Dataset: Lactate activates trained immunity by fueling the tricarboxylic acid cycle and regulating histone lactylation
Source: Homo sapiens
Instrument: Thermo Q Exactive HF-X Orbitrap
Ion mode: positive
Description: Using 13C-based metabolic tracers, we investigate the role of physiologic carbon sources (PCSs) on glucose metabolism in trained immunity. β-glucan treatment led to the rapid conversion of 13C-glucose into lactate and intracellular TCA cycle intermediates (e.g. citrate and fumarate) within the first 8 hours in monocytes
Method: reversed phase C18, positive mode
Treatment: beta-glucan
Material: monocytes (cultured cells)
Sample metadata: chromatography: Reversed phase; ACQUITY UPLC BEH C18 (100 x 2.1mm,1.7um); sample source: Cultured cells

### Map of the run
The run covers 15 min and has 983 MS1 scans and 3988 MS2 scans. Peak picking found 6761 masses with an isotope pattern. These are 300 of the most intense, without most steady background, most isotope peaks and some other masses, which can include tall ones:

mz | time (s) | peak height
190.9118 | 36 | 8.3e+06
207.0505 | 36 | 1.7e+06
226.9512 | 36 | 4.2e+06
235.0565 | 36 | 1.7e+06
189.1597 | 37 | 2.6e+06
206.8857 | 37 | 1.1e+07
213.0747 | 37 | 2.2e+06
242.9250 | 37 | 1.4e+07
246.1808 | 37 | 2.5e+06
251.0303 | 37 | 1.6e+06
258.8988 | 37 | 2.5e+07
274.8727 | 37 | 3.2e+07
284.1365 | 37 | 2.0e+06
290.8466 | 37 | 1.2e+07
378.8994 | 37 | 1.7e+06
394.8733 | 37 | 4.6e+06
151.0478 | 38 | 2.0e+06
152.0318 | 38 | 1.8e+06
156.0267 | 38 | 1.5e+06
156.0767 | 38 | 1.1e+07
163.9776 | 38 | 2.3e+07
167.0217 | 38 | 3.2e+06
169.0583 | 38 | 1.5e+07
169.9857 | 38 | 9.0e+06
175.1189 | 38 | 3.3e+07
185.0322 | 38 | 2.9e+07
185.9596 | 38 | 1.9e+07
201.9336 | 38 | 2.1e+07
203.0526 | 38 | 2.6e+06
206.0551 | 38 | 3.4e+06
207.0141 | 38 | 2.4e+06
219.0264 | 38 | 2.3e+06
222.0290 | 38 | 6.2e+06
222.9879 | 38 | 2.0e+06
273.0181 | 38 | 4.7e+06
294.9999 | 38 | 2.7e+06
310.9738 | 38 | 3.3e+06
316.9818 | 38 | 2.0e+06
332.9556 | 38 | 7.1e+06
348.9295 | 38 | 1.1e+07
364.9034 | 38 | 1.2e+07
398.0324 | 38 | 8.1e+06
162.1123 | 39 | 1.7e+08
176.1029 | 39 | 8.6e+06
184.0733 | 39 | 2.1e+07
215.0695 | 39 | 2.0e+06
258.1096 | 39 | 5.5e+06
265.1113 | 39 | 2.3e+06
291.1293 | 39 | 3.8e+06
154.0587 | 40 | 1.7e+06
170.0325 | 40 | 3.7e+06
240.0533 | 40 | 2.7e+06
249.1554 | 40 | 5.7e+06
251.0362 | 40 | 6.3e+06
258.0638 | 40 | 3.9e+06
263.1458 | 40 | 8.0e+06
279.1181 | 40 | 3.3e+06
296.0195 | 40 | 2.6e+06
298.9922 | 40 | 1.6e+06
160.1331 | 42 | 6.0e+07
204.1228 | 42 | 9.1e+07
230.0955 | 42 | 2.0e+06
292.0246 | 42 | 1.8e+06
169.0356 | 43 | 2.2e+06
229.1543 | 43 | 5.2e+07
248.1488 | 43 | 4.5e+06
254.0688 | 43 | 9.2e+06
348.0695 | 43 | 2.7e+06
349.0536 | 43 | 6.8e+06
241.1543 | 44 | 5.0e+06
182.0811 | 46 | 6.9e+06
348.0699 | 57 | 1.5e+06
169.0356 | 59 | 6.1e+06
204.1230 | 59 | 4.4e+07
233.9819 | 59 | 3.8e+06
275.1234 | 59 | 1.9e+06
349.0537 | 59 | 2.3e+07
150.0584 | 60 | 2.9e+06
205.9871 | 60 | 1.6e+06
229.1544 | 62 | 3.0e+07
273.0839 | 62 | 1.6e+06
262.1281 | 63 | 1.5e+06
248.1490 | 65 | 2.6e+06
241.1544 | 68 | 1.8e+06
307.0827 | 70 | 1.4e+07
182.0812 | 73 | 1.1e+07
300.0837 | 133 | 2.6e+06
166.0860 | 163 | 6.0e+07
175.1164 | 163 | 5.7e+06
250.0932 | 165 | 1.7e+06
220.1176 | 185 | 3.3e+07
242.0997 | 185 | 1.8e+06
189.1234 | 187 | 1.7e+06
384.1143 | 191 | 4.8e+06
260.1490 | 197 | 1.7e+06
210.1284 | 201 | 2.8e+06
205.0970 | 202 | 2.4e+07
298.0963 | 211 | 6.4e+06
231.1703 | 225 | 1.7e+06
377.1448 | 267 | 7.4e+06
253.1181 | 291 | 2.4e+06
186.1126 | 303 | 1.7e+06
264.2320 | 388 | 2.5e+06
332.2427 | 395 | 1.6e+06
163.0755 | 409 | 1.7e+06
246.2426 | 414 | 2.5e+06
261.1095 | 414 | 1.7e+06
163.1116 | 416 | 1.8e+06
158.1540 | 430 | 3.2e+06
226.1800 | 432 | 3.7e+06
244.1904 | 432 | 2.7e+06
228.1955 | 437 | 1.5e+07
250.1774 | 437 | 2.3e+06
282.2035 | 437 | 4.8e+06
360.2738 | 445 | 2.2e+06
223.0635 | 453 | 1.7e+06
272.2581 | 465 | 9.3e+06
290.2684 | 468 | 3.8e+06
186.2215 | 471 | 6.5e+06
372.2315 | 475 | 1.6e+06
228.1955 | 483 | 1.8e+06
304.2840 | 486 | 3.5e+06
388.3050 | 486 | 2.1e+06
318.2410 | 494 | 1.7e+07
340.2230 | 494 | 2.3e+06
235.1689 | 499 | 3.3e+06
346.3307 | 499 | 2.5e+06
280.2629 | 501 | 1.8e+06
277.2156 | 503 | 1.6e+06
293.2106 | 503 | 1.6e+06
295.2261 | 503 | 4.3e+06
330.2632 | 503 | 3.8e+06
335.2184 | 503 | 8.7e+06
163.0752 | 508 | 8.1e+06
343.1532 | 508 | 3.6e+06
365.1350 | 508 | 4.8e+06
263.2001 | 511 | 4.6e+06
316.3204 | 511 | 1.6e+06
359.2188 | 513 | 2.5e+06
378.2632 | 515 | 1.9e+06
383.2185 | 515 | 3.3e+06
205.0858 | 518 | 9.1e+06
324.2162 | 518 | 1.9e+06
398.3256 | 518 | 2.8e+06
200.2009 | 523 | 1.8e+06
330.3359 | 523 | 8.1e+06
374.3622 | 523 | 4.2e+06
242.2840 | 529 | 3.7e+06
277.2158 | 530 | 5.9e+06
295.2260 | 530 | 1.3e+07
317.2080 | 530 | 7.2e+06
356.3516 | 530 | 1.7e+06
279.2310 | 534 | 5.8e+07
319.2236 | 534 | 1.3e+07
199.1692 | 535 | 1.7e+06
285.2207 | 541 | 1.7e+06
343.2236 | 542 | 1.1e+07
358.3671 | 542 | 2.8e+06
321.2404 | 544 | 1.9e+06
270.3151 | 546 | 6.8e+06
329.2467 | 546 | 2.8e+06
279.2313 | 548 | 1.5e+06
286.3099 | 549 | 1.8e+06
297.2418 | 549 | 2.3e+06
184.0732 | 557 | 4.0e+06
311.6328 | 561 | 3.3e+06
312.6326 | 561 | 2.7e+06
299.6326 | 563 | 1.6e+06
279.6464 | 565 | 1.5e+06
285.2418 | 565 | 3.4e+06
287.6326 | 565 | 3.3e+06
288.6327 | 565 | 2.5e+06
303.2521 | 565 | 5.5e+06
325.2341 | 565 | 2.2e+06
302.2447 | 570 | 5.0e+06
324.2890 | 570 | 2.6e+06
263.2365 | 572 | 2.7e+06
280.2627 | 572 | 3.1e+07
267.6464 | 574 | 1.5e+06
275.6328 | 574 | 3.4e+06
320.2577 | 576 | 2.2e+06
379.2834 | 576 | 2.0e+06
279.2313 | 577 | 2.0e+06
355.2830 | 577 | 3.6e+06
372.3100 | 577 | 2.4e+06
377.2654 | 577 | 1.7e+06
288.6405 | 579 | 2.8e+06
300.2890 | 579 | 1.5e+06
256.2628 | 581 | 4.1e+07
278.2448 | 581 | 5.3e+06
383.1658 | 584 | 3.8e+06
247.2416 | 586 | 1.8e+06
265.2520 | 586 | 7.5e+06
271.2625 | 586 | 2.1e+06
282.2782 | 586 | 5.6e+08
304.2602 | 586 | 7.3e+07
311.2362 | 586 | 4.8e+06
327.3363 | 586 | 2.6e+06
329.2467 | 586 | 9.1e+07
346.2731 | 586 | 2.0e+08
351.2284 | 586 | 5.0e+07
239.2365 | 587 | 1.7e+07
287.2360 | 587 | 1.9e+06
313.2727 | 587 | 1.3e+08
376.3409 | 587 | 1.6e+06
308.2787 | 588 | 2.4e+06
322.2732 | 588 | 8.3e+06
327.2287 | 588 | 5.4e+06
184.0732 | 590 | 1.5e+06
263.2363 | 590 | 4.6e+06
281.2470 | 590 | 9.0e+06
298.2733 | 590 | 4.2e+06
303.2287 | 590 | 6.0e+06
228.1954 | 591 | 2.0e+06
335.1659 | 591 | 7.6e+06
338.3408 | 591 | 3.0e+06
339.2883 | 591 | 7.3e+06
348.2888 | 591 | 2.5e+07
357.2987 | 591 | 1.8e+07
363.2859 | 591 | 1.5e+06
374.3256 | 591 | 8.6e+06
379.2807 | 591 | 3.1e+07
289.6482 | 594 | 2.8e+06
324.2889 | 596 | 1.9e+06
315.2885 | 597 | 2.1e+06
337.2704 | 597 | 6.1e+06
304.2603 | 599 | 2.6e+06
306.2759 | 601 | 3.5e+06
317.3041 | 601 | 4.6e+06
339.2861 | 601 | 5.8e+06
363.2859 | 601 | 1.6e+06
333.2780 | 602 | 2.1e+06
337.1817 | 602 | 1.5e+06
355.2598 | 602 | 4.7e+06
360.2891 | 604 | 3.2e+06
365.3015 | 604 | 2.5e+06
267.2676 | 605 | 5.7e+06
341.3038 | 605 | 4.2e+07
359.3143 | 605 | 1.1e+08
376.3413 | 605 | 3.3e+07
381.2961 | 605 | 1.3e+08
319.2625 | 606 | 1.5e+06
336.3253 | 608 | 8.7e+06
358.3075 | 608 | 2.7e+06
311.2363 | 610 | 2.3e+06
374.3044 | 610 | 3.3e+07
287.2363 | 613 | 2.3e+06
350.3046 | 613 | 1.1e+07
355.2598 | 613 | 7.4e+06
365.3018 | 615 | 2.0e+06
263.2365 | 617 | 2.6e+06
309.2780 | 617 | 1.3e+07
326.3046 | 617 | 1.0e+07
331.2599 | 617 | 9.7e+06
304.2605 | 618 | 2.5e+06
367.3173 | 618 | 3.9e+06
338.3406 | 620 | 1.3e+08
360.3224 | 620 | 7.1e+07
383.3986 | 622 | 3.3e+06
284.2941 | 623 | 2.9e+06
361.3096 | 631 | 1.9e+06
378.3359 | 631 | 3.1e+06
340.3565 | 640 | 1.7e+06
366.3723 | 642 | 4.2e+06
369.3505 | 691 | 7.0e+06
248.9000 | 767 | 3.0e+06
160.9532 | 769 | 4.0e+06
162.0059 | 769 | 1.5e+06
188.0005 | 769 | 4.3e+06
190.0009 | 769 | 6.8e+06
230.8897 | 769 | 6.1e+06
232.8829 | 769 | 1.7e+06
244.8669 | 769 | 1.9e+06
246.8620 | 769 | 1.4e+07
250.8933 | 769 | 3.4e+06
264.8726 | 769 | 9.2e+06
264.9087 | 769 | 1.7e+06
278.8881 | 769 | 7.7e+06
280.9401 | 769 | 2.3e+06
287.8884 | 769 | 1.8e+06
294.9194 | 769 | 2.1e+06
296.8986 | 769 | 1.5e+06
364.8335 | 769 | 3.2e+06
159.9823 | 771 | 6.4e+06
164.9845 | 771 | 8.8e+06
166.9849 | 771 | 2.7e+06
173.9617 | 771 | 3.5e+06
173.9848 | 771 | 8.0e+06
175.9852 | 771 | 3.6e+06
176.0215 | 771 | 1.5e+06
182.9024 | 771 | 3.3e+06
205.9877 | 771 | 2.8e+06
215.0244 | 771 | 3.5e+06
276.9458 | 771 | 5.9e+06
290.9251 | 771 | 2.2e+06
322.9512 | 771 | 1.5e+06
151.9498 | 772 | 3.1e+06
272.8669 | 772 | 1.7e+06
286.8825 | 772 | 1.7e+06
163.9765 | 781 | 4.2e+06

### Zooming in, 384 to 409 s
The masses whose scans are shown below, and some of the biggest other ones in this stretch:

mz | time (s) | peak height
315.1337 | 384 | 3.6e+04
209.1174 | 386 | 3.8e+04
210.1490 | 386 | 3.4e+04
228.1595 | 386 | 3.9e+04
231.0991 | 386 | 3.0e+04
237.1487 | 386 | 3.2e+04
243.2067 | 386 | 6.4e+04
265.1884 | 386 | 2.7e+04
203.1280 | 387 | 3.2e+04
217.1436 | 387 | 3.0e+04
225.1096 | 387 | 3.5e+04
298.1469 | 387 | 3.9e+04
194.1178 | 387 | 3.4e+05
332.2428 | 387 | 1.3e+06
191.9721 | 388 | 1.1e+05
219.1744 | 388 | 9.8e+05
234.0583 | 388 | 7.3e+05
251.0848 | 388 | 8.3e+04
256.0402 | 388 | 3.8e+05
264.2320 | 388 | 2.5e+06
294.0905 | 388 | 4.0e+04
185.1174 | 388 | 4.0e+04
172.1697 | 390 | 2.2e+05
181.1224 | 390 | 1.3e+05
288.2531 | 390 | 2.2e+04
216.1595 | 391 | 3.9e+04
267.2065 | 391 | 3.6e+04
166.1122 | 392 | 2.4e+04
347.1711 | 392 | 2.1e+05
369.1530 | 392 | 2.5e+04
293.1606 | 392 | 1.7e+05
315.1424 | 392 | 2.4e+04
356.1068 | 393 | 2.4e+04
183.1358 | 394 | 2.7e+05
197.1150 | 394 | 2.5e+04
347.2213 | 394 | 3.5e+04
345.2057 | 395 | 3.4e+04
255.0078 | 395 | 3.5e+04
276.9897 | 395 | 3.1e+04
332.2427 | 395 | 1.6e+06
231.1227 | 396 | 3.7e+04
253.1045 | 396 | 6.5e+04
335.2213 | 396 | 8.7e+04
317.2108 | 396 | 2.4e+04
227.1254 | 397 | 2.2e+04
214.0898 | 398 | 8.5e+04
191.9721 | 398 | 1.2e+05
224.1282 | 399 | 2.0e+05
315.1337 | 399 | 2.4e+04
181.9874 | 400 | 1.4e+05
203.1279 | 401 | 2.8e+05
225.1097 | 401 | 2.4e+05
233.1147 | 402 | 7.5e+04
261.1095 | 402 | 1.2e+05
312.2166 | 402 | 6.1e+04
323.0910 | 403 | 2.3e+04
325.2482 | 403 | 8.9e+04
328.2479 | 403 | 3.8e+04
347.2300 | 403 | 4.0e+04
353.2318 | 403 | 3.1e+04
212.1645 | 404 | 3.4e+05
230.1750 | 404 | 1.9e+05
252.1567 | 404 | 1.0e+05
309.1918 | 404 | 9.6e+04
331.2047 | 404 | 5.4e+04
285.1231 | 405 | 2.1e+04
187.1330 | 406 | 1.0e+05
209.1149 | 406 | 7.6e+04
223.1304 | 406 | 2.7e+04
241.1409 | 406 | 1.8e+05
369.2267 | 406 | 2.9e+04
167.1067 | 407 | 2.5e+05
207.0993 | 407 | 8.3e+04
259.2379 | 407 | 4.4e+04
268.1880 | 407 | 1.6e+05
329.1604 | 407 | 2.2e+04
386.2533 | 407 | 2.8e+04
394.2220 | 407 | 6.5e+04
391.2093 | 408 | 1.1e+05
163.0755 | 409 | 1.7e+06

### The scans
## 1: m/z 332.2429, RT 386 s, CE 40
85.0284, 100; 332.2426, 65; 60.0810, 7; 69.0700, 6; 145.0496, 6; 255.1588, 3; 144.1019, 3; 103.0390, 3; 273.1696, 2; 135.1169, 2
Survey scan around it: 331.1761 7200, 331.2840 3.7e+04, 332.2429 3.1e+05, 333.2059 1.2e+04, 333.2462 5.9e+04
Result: CAR 10:0;O, C17H33NO5, [M+H]+; acylcarnitine by its class-specific fragments.
Peak formulas, by exact mass: 60.0810 = C3H10N+ | 69.0700 = C5H9+ | 85.0284 = C4H5O2+ | 145.0496 = C6H9O4+ | 332.2426 = C17H34NO5+ (precursor)

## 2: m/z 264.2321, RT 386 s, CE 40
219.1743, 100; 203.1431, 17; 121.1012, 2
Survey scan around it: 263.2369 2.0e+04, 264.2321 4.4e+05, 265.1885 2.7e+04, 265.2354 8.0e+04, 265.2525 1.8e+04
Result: The ion is C17H30NO+. Class: Benzene and substituted derivatives.
Peak formulas, by exact mass: 219.1743 = C15H23O+ loss of C2H7N

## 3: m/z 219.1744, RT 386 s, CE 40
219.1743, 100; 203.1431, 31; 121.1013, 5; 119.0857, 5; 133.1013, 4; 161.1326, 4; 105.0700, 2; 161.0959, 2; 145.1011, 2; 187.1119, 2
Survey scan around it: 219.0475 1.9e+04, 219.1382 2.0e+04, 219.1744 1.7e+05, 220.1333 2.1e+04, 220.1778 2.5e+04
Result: Elutes with scan 2, whose fragments include this mass, so it may be a piece broken off in the ion source. Without that clue: The ion is C15H23O+. Class: Benzene and substituted derivatives.
Peak formulas, by exact mass: 105.0700 = C8H9+ | 119.0857 = C9H11+ | 121.1013 = C9H13+ loss of C6H10O | 133.1013 = C10H13+ loss of C5H10O | 145.1011 = C11H13+ loss of C4H10O | 161.0959 = C11H13O+ loss of C4H10 | 161.1326 = C12H17+ loss of C3H6O | 203.1431 = C14H19O+ loss of CH4 | 219.1743 = C15H23O+ (precursor)

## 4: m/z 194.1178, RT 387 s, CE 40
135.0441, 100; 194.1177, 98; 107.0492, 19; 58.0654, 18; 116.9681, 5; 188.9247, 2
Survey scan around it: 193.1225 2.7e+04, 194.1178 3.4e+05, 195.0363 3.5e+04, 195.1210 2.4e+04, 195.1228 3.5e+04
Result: Tentatively (4-carboxyphenyl)methyl-trimethylazanium, C[N+](C)(C)Cc1ccc(C(=O)O)cc1 (C11H16NO2, [M]+).
Peak formulas, by exact mass: 58.0654 = C3H8N+ | 107.0492 = C7H7O+ loss of C4H9NO | 135.0441 = C8H7O2+ loss of C3H9N | 194.1177 = C11H16NO2+ (precursor)
Chance of each structure for C11H16NO2 [M]+: (4-carboxyphenyl)methyl-trimethylazanium, C[N+](C)(C)Cc1ccc(C(=O)O)cc1: 0.57 | (3-carboxyphenyl)methyl-trimethylazanium, C[N+](C)(C)Cc1cccc(C(=O)O)c1: 0.06 | other: 0.37

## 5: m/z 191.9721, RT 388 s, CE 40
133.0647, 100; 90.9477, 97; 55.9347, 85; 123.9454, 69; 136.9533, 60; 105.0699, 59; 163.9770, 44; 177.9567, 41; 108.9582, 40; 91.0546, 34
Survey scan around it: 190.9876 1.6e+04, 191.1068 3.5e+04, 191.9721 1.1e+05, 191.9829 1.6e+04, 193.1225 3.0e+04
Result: Likely inorganic or metal-containing ion.

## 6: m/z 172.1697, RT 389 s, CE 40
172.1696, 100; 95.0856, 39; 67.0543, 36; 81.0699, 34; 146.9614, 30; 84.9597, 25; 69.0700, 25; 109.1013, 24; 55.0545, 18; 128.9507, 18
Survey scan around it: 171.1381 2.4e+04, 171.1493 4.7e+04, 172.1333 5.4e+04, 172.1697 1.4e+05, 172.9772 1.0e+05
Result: The ion is C10H22NO+.
Peak formulas, by exact mass: 55.0545 = C4H7+ | 67.0543 = C5H7+ | 69.0700 = C5H9+ | 81.0699 = C6H9+ | 95.0856 = C7H11+ | 109.1013 = C8H13+ | 172.1696 = C10H22NO+ (precursor)

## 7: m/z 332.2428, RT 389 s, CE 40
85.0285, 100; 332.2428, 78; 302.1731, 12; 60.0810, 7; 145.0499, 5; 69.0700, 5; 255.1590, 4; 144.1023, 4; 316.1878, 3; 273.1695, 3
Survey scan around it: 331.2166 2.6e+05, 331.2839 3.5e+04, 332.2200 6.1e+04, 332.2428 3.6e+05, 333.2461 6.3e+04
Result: Lipid: CAR 10:0;O (C17H33NO5, [M+H]+). Only the carbons, unsaturation and extra oxygens of the chain are known.
Peak formulas, by exact mass: 60.0810 = C3H10N+ | 69.0700 = C5H9+ | 85.0285 = C4H5O2+ | 145.0499 = C6H9O4+ | 332.2428 = C17H34NO5+ (precursor)

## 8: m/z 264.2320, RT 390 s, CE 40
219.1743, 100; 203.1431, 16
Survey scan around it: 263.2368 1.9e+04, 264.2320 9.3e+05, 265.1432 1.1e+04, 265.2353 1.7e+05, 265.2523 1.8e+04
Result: The ion is C17H30NO+. Class: Benzene and substituted derivatives.
Peak formulas, by exact mass: 219.1743 = C15H23O+ loss of C2H7N

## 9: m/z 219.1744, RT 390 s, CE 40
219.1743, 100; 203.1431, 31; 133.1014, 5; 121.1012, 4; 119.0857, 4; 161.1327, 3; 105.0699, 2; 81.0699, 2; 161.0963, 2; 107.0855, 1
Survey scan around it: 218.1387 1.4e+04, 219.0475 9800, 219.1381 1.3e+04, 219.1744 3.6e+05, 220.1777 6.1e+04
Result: Comes out with scan 2, which has this ion among its fragments, so it may be a piece formed before the scan. Going by this scan only: The ion is C15H23O+.
Peak formulas, by exact mass: 81.0699 = C6H9+ | 105.0699 = C8H9+ | 107.0855 = C8H11+ | 119.0857 = C9H11+ | 121.1012 = C9H13+ loss of C6H10O | 133.1014 = C10H13+ loss of C5H10O | 161.0963 = C11H13O+ loss of C4H10 | 161.1327 = C12H17+ loss of C3H6O | 203.1431 = C14H19O+ loss of CH4 | 219.1743 = C15H23O+ (precursor)

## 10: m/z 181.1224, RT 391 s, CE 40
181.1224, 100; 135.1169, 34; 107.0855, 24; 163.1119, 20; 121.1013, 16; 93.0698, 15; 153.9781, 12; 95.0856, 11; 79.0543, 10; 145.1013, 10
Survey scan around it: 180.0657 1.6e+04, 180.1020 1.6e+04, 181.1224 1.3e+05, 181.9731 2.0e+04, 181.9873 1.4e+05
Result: Formula C11H16O2, ion [M+H]+. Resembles Dihydroactinidiolide (O1C(=O)C=C2C(C)(C)CCCC12C) but not peak for peak; possibly an isomer.
Peak formulas, by exact mass: 79.0543 = C6H7+ | 93.0698 = C7H9+ loss of C4H8O2 | 95.0856 = C7H11+ loss of C4H6O2 | 107.0855 = C8H11+ loss of C3H6O2 | 121.1013 = C9H13+ loss of C2H4O2 | 135.1169 = C10H15+ loss of CH2O2 | 145.1013 = C11H13+ loss of 2 H2O | 163.1119 = C11H15O+ loss of H2O | 181.1224 = C11H17O2+ (precursor)

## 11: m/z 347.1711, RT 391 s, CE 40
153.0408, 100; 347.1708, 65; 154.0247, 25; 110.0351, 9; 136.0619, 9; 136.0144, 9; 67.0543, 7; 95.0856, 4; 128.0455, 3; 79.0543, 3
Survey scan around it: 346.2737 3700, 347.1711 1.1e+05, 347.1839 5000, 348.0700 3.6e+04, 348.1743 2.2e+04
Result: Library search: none. Candidate ion formulas, none certain: C17H23N4O4+, score 0.75. If right, neutral C17H22N4O4, [M+H]+. If C17H23N4O4+: fragments: 154.0247 C5H4N3O3+, 153.0408 C5H5N4O2+, 110.0351 C4H4N3O+, 67.0543 C5H7+.

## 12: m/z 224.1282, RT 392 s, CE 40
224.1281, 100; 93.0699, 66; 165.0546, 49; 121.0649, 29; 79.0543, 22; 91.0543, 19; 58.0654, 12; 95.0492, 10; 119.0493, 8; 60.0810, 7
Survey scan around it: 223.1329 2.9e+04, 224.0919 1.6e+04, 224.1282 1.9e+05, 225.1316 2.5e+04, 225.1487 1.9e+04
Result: The ion is C12H18NO3+.
Peak formulas, by exact mass: 58.0654 = C3H8N+ | 60.0810 = C3H10N+ | 79.0543 = C6H7+ | 91.0543 = C7H7+ | 93.0699 = C7H9+ | 95.0492 = C6H7O+ | 119.0493 = C8H7O+ | 121.0649 = C8H9O+ | 165.0546 = C9H9O3+ loss of C3H9N | 224.1281 = C12H18NO3+ (precursor)
Chance of each structure for C12H18NO3 [M]+: tyrosine betaine, C[N+](C)(C)C(Cc1ccc(O)cc1)C(=O)O: 0.10 | C[N+](C)(C)CC(OC(=O)O)c1ccccc1 (in silico): 0.05 | other: 0.85

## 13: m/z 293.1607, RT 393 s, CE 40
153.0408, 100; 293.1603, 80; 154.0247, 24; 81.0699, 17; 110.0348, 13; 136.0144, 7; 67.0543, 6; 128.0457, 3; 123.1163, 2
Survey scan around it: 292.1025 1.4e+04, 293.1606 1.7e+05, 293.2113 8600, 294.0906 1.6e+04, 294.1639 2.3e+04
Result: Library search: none. Candidate ion formulas, none certain: C14H21N4O3+, score 0.89. If right, neutral C14H20N4O3, [M+H]+. If C14H21N4O3+: assigned ions: 154.0247 C5H4N3O3+, 153.0408 C5H5N4O2+, 110.0348 C4H4N3O+, 81.0699 C6H9+, 67.0543 C5H7+.

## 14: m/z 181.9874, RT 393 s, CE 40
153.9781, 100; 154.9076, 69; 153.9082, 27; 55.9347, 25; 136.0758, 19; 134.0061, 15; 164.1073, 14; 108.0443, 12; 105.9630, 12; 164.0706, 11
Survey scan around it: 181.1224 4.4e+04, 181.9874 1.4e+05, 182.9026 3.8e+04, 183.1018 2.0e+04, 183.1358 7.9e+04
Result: Likely inorganic or metal-containing ion.

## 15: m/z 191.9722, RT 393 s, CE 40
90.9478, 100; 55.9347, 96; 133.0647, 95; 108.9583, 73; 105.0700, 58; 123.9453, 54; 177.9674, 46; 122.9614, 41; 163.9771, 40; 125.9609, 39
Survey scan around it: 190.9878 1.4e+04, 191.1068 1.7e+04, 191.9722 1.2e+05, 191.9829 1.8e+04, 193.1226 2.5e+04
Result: Likely inorganic or metal-containing ion.

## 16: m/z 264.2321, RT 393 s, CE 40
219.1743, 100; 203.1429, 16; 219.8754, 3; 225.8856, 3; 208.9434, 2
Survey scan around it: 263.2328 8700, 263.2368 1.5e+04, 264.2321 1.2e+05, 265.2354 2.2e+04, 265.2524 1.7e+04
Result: The ion is C17H30NO+. Class: Benzene and substituted derivatives.
Peak formulas, by exact mass: 219.1743 = C15H23O+ loss of C2H7N

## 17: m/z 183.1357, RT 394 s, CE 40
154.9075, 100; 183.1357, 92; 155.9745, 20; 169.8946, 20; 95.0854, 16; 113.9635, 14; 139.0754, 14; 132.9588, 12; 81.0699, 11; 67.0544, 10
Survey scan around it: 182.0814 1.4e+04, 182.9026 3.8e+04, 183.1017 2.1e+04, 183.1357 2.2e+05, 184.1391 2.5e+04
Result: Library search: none. Formula: undetermined.

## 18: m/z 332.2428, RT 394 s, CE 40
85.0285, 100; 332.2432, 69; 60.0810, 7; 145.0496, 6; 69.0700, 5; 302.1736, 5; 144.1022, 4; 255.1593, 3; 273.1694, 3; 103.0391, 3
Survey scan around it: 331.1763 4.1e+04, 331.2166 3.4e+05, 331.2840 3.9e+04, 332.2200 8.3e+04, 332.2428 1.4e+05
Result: Level 3: CAR 10:0;O | C17H33NO5 | [M+H]+.
Peak formulas, by exact mass: 60.0810 = C3H10N+ | 69.0700 = C5H9+ | 85.0285 = C4H5O2+ | 144.1022 = C7H14NO2+ | 145.0496 = C6H9O4+ | 332.2432 = C17H34NO5+ (precursor)

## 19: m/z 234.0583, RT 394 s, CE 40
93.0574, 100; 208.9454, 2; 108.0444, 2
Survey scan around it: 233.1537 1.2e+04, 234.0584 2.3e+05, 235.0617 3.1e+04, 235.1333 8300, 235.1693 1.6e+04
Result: Tentative composition C12H12NO2S+.
Peak formulas, by exact mass: 93.0574 = C6H7N+•

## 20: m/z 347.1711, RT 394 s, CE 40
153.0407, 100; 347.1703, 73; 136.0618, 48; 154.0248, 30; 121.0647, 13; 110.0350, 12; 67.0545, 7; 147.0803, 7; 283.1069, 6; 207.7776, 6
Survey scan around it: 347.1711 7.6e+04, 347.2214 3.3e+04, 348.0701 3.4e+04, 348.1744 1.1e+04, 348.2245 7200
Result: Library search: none. Formula: undetermined. By mass alone: 121.0647 C8H9O+, 67.0545 C5H7+.

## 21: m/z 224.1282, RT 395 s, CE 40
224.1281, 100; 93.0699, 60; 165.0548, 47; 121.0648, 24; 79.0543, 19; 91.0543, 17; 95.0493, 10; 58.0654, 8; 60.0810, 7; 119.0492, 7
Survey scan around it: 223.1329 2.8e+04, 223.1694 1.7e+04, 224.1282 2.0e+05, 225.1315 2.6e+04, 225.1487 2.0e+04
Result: The ion is C12H18NO3+.
Peak formulas, by exact mass: 58.0654 = C3H8N+ | 60.0810 = C3H10N+ | 79.0543 = C6H7+ | 91.0543 = C7H7+ | 93.0699 = C7H9+ | 95.0493 = C6H7O+ | 119.0492 = C8H7O+ | 121.0648 = C8H9O+ | 165.0548 = C9H9O3+ loss of C3H9N | 224.1281 = C12H18NO3+ (precursor)
Chance of each structure for C12H18NO3 [M]+: tyrosine betaine, C[N+](C)(C)C(Cc1ccc(O)cc1)C(=O)O: 0.10 | C[N+](C)(C)CC(OC(=O)O)c1ccccc1 (in silico): 0.05 | other: 0.85

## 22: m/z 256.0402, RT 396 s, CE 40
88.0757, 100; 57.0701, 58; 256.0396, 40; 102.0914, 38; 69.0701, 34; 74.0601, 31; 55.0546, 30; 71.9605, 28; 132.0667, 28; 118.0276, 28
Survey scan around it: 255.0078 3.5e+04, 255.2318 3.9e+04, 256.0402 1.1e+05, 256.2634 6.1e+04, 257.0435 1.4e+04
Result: Comes out with scan 19, and the two masses fit one molecule, C12H11NO2S, as [M+H]+ there and [M+Na]+ here. So this ion is probably C12H11NNaO2S+.

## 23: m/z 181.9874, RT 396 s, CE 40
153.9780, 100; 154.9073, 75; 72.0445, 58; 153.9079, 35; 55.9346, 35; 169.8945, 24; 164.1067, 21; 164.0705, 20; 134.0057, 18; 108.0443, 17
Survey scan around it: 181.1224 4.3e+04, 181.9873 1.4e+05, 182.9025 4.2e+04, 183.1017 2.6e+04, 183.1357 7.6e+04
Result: Likely inorganic or metal-containing ion.

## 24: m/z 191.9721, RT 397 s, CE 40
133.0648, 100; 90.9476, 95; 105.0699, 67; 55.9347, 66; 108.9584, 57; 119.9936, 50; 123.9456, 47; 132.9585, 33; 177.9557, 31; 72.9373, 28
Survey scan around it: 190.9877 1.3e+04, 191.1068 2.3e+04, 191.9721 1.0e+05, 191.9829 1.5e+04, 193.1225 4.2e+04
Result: Likely inorganic or metal-containing ion.

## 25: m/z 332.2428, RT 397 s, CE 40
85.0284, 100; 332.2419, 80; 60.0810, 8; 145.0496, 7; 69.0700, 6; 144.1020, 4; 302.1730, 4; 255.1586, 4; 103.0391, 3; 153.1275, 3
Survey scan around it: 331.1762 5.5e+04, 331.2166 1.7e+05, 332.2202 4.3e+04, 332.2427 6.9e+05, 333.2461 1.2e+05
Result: CAR 10:0;O, C17H33NO5, [M+H]+; acylcarnitine by its class-specific fragments.
Peak formulas, by exact mass: 60.0810 = C3H10N+ | 69.0700 = C5H9+ | 85.0284 = C4H5O2+ | 145.0496 = C6H9O4+ | 332.2419 = C17H34NO5+ (precursor)

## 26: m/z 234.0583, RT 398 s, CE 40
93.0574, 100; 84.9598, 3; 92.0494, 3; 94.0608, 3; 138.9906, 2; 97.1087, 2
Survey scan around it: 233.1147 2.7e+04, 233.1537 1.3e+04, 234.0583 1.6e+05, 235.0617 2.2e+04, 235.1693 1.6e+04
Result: Tentative composition C12H12NO2S+.
Peak formulas, by exact mass: 93.0574 = C6H7N+•

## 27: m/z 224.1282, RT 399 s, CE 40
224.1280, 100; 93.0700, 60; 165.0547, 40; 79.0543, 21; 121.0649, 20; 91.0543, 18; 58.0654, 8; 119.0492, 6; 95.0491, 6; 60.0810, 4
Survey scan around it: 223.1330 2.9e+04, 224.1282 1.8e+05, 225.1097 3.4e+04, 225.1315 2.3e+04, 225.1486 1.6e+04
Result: The ion is C12H18NO3+.
Peak formulas, by exact mass: 58.0654 = C3H8N+ | 60.0810 = C3H10N+ | 79.0543 = C6H7+ | 91.0543 = C7H7+ | 93.0700 = C7H9+ | 95.0491 = C6H7O+ | 119.0492 = C8H7O+ | 121.0649 = C8H9O+ | 165.0547 = C9H9O3+ loss of C3H9N | 224.1280 = C12H18NO3+ (precursor)
Chance of each structure for C12H18NO3 [M]+: tyrosine betaine, C[N+](C)(C)C(Cc1ccc(O)cc1)C(=O)O: 0.10 | C[N+](C)(C)CC(OC(=O)O)c1ccccc1 (in silico): 0.05 | other: 0.85

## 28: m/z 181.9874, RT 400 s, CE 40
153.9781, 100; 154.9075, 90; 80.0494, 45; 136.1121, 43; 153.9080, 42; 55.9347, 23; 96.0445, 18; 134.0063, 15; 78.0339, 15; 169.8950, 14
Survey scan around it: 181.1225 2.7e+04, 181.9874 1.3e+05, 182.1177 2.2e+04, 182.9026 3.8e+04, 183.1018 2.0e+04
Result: Likely inorganic or metal-containing ion. A better scan would help confirm this.

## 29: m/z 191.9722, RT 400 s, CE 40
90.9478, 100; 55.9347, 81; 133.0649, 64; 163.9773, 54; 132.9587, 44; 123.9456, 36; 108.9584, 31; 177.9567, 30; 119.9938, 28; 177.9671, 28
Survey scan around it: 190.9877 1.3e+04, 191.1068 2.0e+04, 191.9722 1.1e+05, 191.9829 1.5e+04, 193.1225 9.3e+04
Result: Likely inorganic or metal-containing ion.

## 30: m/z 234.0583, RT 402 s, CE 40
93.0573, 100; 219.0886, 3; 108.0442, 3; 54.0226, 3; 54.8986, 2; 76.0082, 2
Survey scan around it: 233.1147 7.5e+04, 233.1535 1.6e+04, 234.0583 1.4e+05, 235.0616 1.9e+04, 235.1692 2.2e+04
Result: Tentative composition C12H12NO2S+.
Peak formulas, by exact mass: 93.0573 = C6H7N+•

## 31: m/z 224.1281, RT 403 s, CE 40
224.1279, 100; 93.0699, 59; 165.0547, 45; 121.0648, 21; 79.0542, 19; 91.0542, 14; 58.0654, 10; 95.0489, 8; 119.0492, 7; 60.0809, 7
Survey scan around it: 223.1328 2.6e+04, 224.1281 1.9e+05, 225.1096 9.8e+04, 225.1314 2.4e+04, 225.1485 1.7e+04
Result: The ion is C12H18NO3+.
Peak formulas, by exact mass: 58.0654 = C3H8N+ | 60.0809 = C3H10N+ | 79.0542 = C6H7+ | 91.0542 = C7H7+ | 93.0699 = C7H9+ | 95.0489 = C6H7O+ | 119.0492 = C8H7O+ | 121.0648 = C8H9O+ | 165.0547 = C9H9O3+ loss of C3H9N | 224.1279 = C12H18NO3+ (precursor)
Chance of each structure for C12H18NO3 [M]+: tyrosine betaine, C[N+](C)(C)C(Cc1ccc(O)cc1)C(=O)O: 0.10 | C[N+](C)(C)CC(OC(=O)O)c1ccccc1 (in silico): 0.05 | other: 0.85

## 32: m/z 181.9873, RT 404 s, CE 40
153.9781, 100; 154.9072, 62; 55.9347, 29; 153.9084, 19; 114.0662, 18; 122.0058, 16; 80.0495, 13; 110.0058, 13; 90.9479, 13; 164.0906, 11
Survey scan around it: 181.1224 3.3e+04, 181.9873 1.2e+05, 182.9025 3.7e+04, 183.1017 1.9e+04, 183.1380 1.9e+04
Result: Likely inorganic or metal-containing ion.

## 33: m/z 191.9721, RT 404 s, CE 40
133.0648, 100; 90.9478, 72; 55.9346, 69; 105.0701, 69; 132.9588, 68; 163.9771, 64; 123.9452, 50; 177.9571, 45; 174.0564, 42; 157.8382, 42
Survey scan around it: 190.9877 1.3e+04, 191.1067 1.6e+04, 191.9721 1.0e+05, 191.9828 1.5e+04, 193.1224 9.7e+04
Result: Likely inorganic or metal-containing ion.

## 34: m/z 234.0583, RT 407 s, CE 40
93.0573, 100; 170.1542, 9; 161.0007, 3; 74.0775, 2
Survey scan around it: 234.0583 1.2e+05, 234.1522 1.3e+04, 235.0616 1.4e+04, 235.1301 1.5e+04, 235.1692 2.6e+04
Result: Tentative composition C12H12NO2S+.
Peak formulas, by exact mass: 93.0573 = C6H7N+•

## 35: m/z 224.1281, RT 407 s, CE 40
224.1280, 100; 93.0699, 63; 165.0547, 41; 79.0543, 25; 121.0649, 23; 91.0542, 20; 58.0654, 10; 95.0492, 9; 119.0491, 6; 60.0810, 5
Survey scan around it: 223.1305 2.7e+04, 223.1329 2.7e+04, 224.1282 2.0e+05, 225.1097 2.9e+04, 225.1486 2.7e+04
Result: The ion is C12H18NO3+.
Peak formulas, by exact mass: 58.0654 = C3H8N+ | 60.0810 = C3H10N+ | 79.0543 = C6H7+ | 91.0542 = C7H7+ | 93.0699 = C7H9+ | 95.0492 = C6H7O+ | 119.0491 = C8H7O+ | 121.0649 = C8H9O+ | 165.0547 = C9H9O3+ loss of C3H9N | 224.1280 = C12H18NO3+ (precursor)
Chance of each structure for C12H18NO3 [M]+: tyrosine betaine, C[N+](C)(C)C(Cc1ccc(O)cc1)C(=O)O: 0.10 | C[N+](C)(C)CC(OC(=O)O)c1ccccc1 (in silico): 0.05 | other: 0.85

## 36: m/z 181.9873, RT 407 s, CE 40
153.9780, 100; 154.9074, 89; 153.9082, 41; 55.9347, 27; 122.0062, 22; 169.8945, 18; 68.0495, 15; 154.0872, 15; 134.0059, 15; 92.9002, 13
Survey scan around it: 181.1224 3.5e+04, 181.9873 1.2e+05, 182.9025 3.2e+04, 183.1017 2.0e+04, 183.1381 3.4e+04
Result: Likely inorganic or metal-containing ion.

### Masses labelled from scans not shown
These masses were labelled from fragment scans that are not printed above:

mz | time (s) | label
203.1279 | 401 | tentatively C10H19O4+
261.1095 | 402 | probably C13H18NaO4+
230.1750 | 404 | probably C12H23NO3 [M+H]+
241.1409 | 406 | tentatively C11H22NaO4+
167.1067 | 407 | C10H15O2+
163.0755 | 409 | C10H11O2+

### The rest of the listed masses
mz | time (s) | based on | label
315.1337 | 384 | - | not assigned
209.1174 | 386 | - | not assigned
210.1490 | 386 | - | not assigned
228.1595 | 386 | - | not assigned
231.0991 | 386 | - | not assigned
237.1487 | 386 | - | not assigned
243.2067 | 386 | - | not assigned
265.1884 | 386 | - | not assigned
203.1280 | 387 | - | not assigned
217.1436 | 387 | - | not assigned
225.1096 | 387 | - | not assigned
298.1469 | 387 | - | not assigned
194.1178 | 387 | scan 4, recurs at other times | tentatively (4-carboxyphenyl)methyl-trimethylazanium, C11H16NO2 [M]+, usually a lab contaminant (perhaps background, or a peak's tail)
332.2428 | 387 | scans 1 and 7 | CAR 10:0;O, C17H33NO5 [M+H]+
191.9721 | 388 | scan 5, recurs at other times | probably an inorganic or metal-containing ion (perhaps background, or a peak's tail)
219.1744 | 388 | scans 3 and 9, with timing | C15H23O+, probably an in-source fragment of the molecule that gives 264.2320 (C17H30NO+)
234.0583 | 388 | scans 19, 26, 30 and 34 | tentatively C12H12NO2S+, which with 256.0402 and 251.0848 fits [M+H]+ of C12H11NO2S
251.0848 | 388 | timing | probably [M+NH4]+ of the molecule that gives 234.0583 (tentatively C12H11NO2S)
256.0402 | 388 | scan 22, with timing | probably [M+Na]+ of the molecule that gives 234.0583 (tentatively C12H11NO2S)
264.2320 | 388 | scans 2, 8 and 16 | C17H30NO+
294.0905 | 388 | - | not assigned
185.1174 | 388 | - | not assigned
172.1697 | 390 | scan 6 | C10H22NO+
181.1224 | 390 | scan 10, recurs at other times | tentatively Dihydroactinidiolide or an isomer, C11H16O2 [M+H]+ (perhaps background, or a peak's tail)
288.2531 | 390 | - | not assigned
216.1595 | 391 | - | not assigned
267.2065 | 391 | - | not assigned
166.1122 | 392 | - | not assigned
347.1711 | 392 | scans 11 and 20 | not assigned
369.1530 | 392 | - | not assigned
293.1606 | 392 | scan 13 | not assigned
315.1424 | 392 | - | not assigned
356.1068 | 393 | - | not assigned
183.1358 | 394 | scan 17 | not assigned
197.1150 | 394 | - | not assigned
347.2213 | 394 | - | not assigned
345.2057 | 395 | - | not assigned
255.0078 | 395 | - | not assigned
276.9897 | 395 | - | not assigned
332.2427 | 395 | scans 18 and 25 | CAR 10:0;O, C17H33NO5 [M+H]+
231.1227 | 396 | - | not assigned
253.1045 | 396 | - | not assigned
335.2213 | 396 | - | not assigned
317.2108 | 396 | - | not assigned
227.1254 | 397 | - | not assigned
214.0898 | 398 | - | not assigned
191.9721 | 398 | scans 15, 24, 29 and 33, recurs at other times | probably an inorganic or metal-containing ion (perhaps background, or a peak's tail)
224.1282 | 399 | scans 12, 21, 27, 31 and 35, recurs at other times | C12H18NO3+ (perhaps background, or a peak's tail)
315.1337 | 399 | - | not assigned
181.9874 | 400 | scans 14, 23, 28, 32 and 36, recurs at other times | probably an inorganic or metal-containing ion (perhaps background, or a peak's tail)
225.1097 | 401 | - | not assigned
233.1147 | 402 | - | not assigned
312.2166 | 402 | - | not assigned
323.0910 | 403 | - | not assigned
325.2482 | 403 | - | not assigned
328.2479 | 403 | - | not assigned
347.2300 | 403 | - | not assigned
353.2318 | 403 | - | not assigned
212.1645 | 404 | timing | probably [M+H-H2O]+ of the molecule that gives 230.1750 (C12H23NO3)
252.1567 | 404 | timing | probably [M+Na]+ of the molecule that gives 230.1750 (C12H23NO3)
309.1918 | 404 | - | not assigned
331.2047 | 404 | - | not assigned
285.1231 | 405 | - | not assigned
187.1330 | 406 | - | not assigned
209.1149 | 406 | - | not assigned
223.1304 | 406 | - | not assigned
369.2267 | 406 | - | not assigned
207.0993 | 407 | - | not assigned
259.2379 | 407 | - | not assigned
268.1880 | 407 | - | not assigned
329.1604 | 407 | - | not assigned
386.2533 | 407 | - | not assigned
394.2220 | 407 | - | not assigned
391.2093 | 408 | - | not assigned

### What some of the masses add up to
- At 388 s, 3 masses probably come from one molecule, C12H11NO2S: 234.0583 [M+H]+, 256.0402 [M+Na]+ and 251.0848 [M+NH4]+.
- At 404 s, 3 masses probably come from one molecule, C12H23NO3: 230.1750 [M+H]+, 252.1567 [M+Na]+ and 212.1645 [M+H-H2O]+.